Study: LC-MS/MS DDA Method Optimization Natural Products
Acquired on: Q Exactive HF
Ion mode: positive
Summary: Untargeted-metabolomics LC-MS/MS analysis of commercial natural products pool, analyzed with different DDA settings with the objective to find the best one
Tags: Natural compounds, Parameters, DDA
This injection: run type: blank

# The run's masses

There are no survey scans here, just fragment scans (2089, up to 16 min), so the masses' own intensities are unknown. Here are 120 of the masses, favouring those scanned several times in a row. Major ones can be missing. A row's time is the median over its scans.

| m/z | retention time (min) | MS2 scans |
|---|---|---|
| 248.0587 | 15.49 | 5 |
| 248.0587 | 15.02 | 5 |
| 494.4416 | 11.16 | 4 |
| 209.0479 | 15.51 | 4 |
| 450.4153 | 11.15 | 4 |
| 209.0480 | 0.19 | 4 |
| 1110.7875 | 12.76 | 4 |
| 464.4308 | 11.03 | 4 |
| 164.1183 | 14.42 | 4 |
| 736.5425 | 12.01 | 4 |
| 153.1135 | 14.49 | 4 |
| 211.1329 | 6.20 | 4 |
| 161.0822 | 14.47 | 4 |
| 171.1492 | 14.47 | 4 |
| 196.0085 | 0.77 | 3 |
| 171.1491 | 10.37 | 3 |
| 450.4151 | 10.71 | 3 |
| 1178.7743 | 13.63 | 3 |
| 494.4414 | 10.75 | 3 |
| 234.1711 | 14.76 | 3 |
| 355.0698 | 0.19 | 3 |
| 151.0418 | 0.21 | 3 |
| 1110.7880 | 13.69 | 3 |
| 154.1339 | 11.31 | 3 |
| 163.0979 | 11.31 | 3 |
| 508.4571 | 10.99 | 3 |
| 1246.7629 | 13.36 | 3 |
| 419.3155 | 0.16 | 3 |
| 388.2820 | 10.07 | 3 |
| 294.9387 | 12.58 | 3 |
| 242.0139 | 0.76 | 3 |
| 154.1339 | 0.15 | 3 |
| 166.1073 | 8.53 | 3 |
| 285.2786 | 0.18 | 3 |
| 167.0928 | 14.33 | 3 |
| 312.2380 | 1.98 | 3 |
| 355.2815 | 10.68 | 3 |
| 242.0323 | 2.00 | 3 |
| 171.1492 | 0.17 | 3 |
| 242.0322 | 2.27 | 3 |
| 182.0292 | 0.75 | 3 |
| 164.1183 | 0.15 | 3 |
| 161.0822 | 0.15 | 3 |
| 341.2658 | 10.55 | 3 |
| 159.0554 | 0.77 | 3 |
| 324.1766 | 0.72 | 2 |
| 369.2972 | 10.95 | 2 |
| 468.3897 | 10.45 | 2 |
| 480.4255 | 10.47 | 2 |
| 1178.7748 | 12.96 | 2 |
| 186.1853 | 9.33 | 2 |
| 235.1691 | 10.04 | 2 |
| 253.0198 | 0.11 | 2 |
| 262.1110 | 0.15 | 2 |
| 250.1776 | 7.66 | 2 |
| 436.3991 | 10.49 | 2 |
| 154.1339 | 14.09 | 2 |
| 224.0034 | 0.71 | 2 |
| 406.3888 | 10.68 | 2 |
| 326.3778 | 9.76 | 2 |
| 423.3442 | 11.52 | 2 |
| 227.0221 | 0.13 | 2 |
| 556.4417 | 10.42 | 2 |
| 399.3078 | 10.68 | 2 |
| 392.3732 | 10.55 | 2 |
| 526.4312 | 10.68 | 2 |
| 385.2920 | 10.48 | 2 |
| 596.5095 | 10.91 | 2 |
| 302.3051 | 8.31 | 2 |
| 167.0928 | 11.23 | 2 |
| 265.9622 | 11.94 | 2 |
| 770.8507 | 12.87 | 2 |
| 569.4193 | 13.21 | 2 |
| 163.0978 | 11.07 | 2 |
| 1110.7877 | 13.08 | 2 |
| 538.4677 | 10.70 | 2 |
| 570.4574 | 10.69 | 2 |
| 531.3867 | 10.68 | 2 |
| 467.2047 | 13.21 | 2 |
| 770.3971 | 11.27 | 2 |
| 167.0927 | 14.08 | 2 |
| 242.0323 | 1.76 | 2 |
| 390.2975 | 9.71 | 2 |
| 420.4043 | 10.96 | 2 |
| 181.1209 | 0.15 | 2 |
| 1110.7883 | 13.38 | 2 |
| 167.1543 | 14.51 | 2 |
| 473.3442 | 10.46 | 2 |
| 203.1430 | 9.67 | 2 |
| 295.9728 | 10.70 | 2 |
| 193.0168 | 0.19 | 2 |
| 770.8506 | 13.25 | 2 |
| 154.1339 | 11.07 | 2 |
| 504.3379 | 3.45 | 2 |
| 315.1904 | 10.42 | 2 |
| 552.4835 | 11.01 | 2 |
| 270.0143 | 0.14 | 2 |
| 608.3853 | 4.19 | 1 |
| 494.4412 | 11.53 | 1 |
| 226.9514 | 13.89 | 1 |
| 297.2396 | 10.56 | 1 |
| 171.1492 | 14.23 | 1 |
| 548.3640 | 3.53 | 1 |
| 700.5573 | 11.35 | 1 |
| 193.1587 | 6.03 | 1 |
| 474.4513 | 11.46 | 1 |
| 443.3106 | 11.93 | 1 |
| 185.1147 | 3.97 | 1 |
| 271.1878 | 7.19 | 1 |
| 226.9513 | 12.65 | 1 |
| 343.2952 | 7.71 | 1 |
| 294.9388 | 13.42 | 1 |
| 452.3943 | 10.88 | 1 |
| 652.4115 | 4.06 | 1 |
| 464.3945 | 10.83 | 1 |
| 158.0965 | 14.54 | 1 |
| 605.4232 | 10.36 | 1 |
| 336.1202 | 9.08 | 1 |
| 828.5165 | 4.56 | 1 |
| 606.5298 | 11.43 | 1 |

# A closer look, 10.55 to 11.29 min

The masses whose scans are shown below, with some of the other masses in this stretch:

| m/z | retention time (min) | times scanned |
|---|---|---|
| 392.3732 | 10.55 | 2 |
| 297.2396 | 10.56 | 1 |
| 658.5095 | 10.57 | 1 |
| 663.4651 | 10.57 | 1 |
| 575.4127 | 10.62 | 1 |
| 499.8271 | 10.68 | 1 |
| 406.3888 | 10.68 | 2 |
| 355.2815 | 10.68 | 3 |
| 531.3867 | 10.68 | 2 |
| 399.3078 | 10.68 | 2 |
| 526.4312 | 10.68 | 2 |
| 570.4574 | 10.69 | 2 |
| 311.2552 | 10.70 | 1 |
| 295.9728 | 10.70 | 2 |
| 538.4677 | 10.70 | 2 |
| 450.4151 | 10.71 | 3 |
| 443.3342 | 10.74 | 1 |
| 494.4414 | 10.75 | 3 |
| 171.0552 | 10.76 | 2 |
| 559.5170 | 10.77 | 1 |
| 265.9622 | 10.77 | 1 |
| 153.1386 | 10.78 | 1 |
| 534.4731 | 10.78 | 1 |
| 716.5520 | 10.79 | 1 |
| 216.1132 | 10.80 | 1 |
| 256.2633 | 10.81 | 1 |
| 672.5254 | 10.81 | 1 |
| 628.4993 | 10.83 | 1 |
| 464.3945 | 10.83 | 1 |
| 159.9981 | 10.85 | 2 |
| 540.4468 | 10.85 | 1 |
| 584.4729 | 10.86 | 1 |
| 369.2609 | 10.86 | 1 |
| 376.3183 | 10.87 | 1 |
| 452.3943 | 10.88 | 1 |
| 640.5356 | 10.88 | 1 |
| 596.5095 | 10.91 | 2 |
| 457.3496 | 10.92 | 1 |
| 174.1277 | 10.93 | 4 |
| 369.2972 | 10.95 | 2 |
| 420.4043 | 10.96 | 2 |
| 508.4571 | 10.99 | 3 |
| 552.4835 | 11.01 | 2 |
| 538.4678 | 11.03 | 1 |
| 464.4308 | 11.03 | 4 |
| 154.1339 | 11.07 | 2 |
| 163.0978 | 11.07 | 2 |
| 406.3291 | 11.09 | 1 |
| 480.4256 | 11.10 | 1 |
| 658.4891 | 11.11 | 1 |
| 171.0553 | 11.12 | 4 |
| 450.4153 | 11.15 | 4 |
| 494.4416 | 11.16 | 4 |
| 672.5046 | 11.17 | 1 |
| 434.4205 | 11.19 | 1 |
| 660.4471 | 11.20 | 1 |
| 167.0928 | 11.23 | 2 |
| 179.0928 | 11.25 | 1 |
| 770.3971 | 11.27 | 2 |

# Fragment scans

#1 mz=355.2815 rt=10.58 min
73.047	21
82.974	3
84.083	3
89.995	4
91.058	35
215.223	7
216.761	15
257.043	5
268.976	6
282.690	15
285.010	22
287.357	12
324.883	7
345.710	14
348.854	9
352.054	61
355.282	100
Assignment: Reads as siloxane background ion. A better scan would help confirm this.

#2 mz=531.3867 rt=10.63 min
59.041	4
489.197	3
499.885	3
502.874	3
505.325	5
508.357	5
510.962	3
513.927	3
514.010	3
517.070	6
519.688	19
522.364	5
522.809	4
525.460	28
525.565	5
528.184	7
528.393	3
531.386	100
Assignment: Ion formula C27H56NaO8+; adduct and structure open. This ion alone may not settle the call.

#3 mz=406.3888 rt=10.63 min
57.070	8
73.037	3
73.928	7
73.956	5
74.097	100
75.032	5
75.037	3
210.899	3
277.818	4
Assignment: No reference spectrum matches. No confident formula.

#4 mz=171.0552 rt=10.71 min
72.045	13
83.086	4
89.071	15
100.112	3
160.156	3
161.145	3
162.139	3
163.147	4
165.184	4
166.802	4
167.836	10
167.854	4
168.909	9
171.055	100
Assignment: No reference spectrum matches. No confident formula.

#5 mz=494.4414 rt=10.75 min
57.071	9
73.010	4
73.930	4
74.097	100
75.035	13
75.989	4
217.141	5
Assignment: Ion formula probably C27H60NO6+. A better scan would help confirm this.
Peak assignments: 57.071 C4H9+

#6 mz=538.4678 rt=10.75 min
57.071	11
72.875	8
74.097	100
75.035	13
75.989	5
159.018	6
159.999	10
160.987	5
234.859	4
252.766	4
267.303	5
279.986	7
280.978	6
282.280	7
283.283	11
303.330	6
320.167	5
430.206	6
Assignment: Ion formula probably C29H64NO7+. A better scan would help confirm this.
Peak assignments: 57.071 C4H9+; 282.280 C18H36NO+

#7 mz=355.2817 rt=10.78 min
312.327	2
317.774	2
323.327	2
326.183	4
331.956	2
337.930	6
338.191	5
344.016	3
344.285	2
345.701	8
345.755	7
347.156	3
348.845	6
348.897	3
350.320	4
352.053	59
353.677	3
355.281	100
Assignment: Ion formula C19H40NaO4+; adduct and structure open. This ion alone may not settle the call.

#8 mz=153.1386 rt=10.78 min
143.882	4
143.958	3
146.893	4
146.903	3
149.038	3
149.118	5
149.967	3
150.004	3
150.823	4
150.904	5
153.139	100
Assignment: Ion formula C9H17N2+; adduct and structure open. This ion alone may not settle the call.

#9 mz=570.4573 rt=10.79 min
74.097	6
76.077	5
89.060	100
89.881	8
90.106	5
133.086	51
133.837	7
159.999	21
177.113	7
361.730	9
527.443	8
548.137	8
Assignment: Ion formula probably C29H64NO9+. Likely class: Organooxygen compounds. A better scan would help confirm this.
Structure candidates for C29H60O9 [M+NH4]+, most likely first: CCCCCCCCCCCCCOCCOCCOCCOCCOCCOCCOCCOCCO, p=0.14; not listed, p=0.86
Peak assignments: 89.060 C4H9O2+; 133.086 C6H13O3+; 177.113 C8H17O4+

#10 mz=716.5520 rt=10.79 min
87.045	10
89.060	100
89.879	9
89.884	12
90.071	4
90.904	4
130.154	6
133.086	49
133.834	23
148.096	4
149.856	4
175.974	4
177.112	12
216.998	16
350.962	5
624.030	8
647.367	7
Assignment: [M+NH4]+ of C36H74O12; a weak lead is CCCCCCCCCCCCCCOCCOCCOCCOCCOCCOCCOCCOCCOCCOCCOCCO or something close to it.
Peak assignments: 87.045 C4H7O2+; 89.060 C4H9O2+; 133.086 C6H13O3+; 177.112 C8H17O4+

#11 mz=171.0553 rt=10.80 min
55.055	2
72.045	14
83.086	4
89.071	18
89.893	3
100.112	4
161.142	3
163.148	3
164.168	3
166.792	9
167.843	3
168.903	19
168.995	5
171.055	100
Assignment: Ion formula probably C10H7N2O+. May be an in-source fragment.

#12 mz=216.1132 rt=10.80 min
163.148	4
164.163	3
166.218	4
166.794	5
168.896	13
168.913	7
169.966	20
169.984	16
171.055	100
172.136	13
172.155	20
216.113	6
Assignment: Likely formula C12H13N3O ([M+H]+, ion C12H14N3O+).
Peak assignments: 171.055 C10H7N2O+ loss of C2H7N; 216.113 C12H14N3O+ (precursor)

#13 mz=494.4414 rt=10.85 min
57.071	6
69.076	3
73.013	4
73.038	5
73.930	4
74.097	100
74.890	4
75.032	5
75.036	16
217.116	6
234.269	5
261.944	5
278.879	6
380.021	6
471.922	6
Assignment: Ion formula probably C27H60NO6+. A better scan would help confirm this.
Peak assignments: 57.071 C4H9+

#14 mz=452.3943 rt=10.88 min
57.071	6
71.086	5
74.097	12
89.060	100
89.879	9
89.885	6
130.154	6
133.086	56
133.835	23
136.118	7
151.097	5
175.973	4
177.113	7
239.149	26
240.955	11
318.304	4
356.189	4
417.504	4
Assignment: Likely formula C24H50O6 ([M+NH4]+, ion C24H54NO6+). Likely class: Organooxygen compounds.
Peak assignments: 57.071 C4H9+; 71.086 C5H11+; 151.097 C6H15O4+; 239.149 C10H23O6+

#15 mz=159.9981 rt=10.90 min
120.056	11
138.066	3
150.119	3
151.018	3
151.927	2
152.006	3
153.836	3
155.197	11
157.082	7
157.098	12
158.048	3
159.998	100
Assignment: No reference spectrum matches. No confident formula.

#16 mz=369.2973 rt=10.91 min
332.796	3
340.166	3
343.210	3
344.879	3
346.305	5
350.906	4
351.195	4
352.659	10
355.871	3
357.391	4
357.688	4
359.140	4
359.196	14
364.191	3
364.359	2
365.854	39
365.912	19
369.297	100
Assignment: Ion formula probably C20H42NaO4+. This ion alone may not settle the call.

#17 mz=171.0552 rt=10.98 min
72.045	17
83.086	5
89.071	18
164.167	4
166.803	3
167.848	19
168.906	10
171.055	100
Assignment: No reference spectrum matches. No confident formula.

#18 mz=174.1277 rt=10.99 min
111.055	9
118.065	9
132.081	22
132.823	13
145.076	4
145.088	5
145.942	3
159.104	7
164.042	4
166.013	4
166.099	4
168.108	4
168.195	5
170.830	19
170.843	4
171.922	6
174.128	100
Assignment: Likely formula C12H15N ([M+H]+, ion C12H16N+).

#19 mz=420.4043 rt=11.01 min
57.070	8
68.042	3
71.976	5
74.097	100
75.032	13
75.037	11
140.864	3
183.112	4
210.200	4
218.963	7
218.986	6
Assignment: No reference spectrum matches. No confident formula.

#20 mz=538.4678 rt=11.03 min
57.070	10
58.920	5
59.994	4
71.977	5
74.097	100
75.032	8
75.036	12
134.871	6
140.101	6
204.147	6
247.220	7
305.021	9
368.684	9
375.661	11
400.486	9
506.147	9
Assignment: Ion formula probably C29H64NO7+. A better scan would help confirm this.
Peak assignments: 57.070 C4H9+

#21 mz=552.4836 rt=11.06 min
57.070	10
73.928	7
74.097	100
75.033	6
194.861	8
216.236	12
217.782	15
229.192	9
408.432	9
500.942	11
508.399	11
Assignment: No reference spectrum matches. No confident formula.

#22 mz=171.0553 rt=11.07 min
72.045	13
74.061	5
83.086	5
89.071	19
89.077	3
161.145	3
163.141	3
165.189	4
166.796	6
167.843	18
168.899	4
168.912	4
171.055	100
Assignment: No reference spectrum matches. No confident formula.

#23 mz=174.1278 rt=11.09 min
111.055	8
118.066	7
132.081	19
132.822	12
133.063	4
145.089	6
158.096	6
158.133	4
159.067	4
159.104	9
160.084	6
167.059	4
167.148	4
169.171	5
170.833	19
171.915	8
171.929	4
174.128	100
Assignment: Likely formula C12H15N ([M+H]+, ion C12H16N+).

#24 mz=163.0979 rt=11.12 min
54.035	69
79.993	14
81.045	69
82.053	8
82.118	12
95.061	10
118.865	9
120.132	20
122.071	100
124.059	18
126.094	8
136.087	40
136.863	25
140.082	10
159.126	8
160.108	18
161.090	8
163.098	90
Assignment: Ion formula C8H11N4+; adduct and structure open. A better scan would help confirm this.
Peak assignments: 54.035 C3H4N+; 81.045 C4H5N2+ loss of C4H6N2; 95.061 C5H7N2+ loss of C3H4N2; 122.071 C6H8N3+ loss of C2H3N; 136.087 C7H10N3+ loss of HCN; 163.098 C8H11N4+ (precursor)

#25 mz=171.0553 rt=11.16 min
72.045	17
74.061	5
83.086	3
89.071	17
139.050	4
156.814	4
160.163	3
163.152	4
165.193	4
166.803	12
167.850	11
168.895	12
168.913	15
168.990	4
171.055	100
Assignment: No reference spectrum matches. No confident formula.

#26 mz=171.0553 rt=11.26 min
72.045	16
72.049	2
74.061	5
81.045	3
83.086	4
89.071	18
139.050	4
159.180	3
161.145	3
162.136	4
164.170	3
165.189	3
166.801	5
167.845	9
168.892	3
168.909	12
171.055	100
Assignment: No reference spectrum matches. No confident formula.

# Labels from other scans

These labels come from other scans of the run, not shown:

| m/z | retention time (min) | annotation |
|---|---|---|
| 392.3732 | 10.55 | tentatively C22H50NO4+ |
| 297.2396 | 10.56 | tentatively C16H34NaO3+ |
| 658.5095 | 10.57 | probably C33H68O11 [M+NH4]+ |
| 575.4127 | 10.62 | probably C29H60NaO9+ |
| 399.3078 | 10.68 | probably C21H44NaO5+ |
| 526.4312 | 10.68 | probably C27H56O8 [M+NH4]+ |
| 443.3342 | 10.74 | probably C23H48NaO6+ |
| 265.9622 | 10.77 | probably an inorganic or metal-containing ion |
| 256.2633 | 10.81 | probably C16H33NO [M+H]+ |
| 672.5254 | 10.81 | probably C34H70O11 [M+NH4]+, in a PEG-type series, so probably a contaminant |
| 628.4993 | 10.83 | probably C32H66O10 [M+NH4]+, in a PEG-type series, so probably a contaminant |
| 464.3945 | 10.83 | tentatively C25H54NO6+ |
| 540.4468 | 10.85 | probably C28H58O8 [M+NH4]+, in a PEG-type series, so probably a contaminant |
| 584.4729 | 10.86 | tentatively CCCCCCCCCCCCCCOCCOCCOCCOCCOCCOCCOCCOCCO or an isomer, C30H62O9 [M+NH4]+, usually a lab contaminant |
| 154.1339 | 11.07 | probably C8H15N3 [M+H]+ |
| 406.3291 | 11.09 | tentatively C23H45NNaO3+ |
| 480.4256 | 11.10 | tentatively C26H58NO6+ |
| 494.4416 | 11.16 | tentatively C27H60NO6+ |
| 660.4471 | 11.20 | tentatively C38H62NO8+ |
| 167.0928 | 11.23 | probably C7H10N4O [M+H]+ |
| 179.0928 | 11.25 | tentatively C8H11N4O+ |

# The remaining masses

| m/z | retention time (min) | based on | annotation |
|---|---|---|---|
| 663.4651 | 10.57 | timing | probably [M+Na]+ of the molecule that gives 658.5095 (C33H68O11) |
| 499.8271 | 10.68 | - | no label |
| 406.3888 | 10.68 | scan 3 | no label |
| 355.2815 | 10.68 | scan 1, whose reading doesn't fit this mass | no label |
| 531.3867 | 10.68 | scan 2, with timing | probably [M+Na]+ of the molecule that gives 526.4312 (C27H56O8) |
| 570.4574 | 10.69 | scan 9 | tentatively C29H64NO9+ |
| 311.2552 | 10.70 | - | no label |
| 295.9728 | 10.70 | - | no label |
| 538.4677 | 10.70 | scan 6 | tentatively C29H64NO7+ |
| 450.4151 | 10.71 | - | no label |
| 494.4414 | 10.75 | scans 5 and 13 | tentatively C27H60NO6+ |
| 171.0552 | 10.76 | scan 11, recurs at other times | tentatively C10H7N2O+ (perhaps background, or a peak's tail) |
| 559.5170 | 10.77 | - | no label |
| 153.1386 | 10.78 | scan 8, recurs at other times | probably C9H17N2+ (perhaps background, or a peak's tail) |
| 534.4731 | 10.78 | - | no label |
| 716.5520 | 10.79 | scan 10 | tentatively CCCCCCCCCCCCCCOCCOCCOCCOCCOCCOCCOCCOCCOCCOCCOCCO or an isomer, C36H74O12 [M+NH4]+, usually a lab contaminant |
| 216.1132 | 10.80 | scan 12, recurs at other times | probably C12H13N3O [M+H]+ (perhaps background, or a peak's tail) |
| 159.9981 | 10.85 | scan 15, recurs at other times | no label (perhaps background, or a peak's tail) |
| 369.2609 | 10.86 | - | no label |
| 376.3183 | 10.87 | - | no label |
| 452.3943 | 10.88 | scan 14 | probably C24H50O6 [M+NH4]+ |
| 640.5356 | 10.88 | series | probably a PEG-type polymer or detergent, one of a series with steps of C2H4O |
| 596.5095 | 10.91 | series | probably a PEG-type polymer or detergent, one of a series with steps of C2H4O |
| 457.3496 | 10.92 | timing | probably [M+Na]+ of the molecule that gives 452.3943 (C24H50O6) |
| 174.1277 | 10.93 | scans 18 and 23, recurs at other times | probably C12H15N [M+H]+ (perhaps background, or a peak's tail) |
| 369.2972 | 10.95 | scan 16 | tentatively C20H42NaO4+ |
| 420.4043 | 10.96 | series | probably a PEG-type polymer or detergent, one of a series with steps of C2H4O |
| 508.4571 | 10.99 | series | probably a PEG-type polymer or detergent, one of a series with steps of C2H4O |
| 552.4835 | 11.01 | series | probably a PEG-type polymer or detergent, one of a series with steps of C2H4O |
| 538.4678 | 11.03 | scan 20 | tentatively C29H64NO7+ |
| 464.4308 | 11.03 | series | probably a PEG-type polymer or detergent, one of a series with steps of C2H4O |
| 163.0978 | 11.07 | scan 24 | probably C8H11N4+ |
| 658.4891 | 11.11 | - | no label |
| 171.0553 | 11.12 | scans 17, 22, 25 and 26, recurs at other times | no label (perhaps background, or a peak's tail) |
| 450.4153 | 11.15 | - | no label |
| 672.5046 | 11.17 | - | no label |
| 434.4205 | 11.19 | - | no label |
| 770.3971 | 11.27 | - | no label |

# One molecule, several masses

- At 10.57 min, 2 masses probably come from one molecule, C33H68O11: 658.5095 [M+NH4]+ and 663.4651 [M+Na]+.
- At 10.68 min, 2 masses probably come from one molecule, C27H56O8: 526.4312 [M+NH4]+ and 531.3867 [M+Na]+.
- At 10.88 min, 2 masses probably come from one molecule, C24H50O6: 452.3943 [M+NH4]+ and 457.3496 [M+Na]+.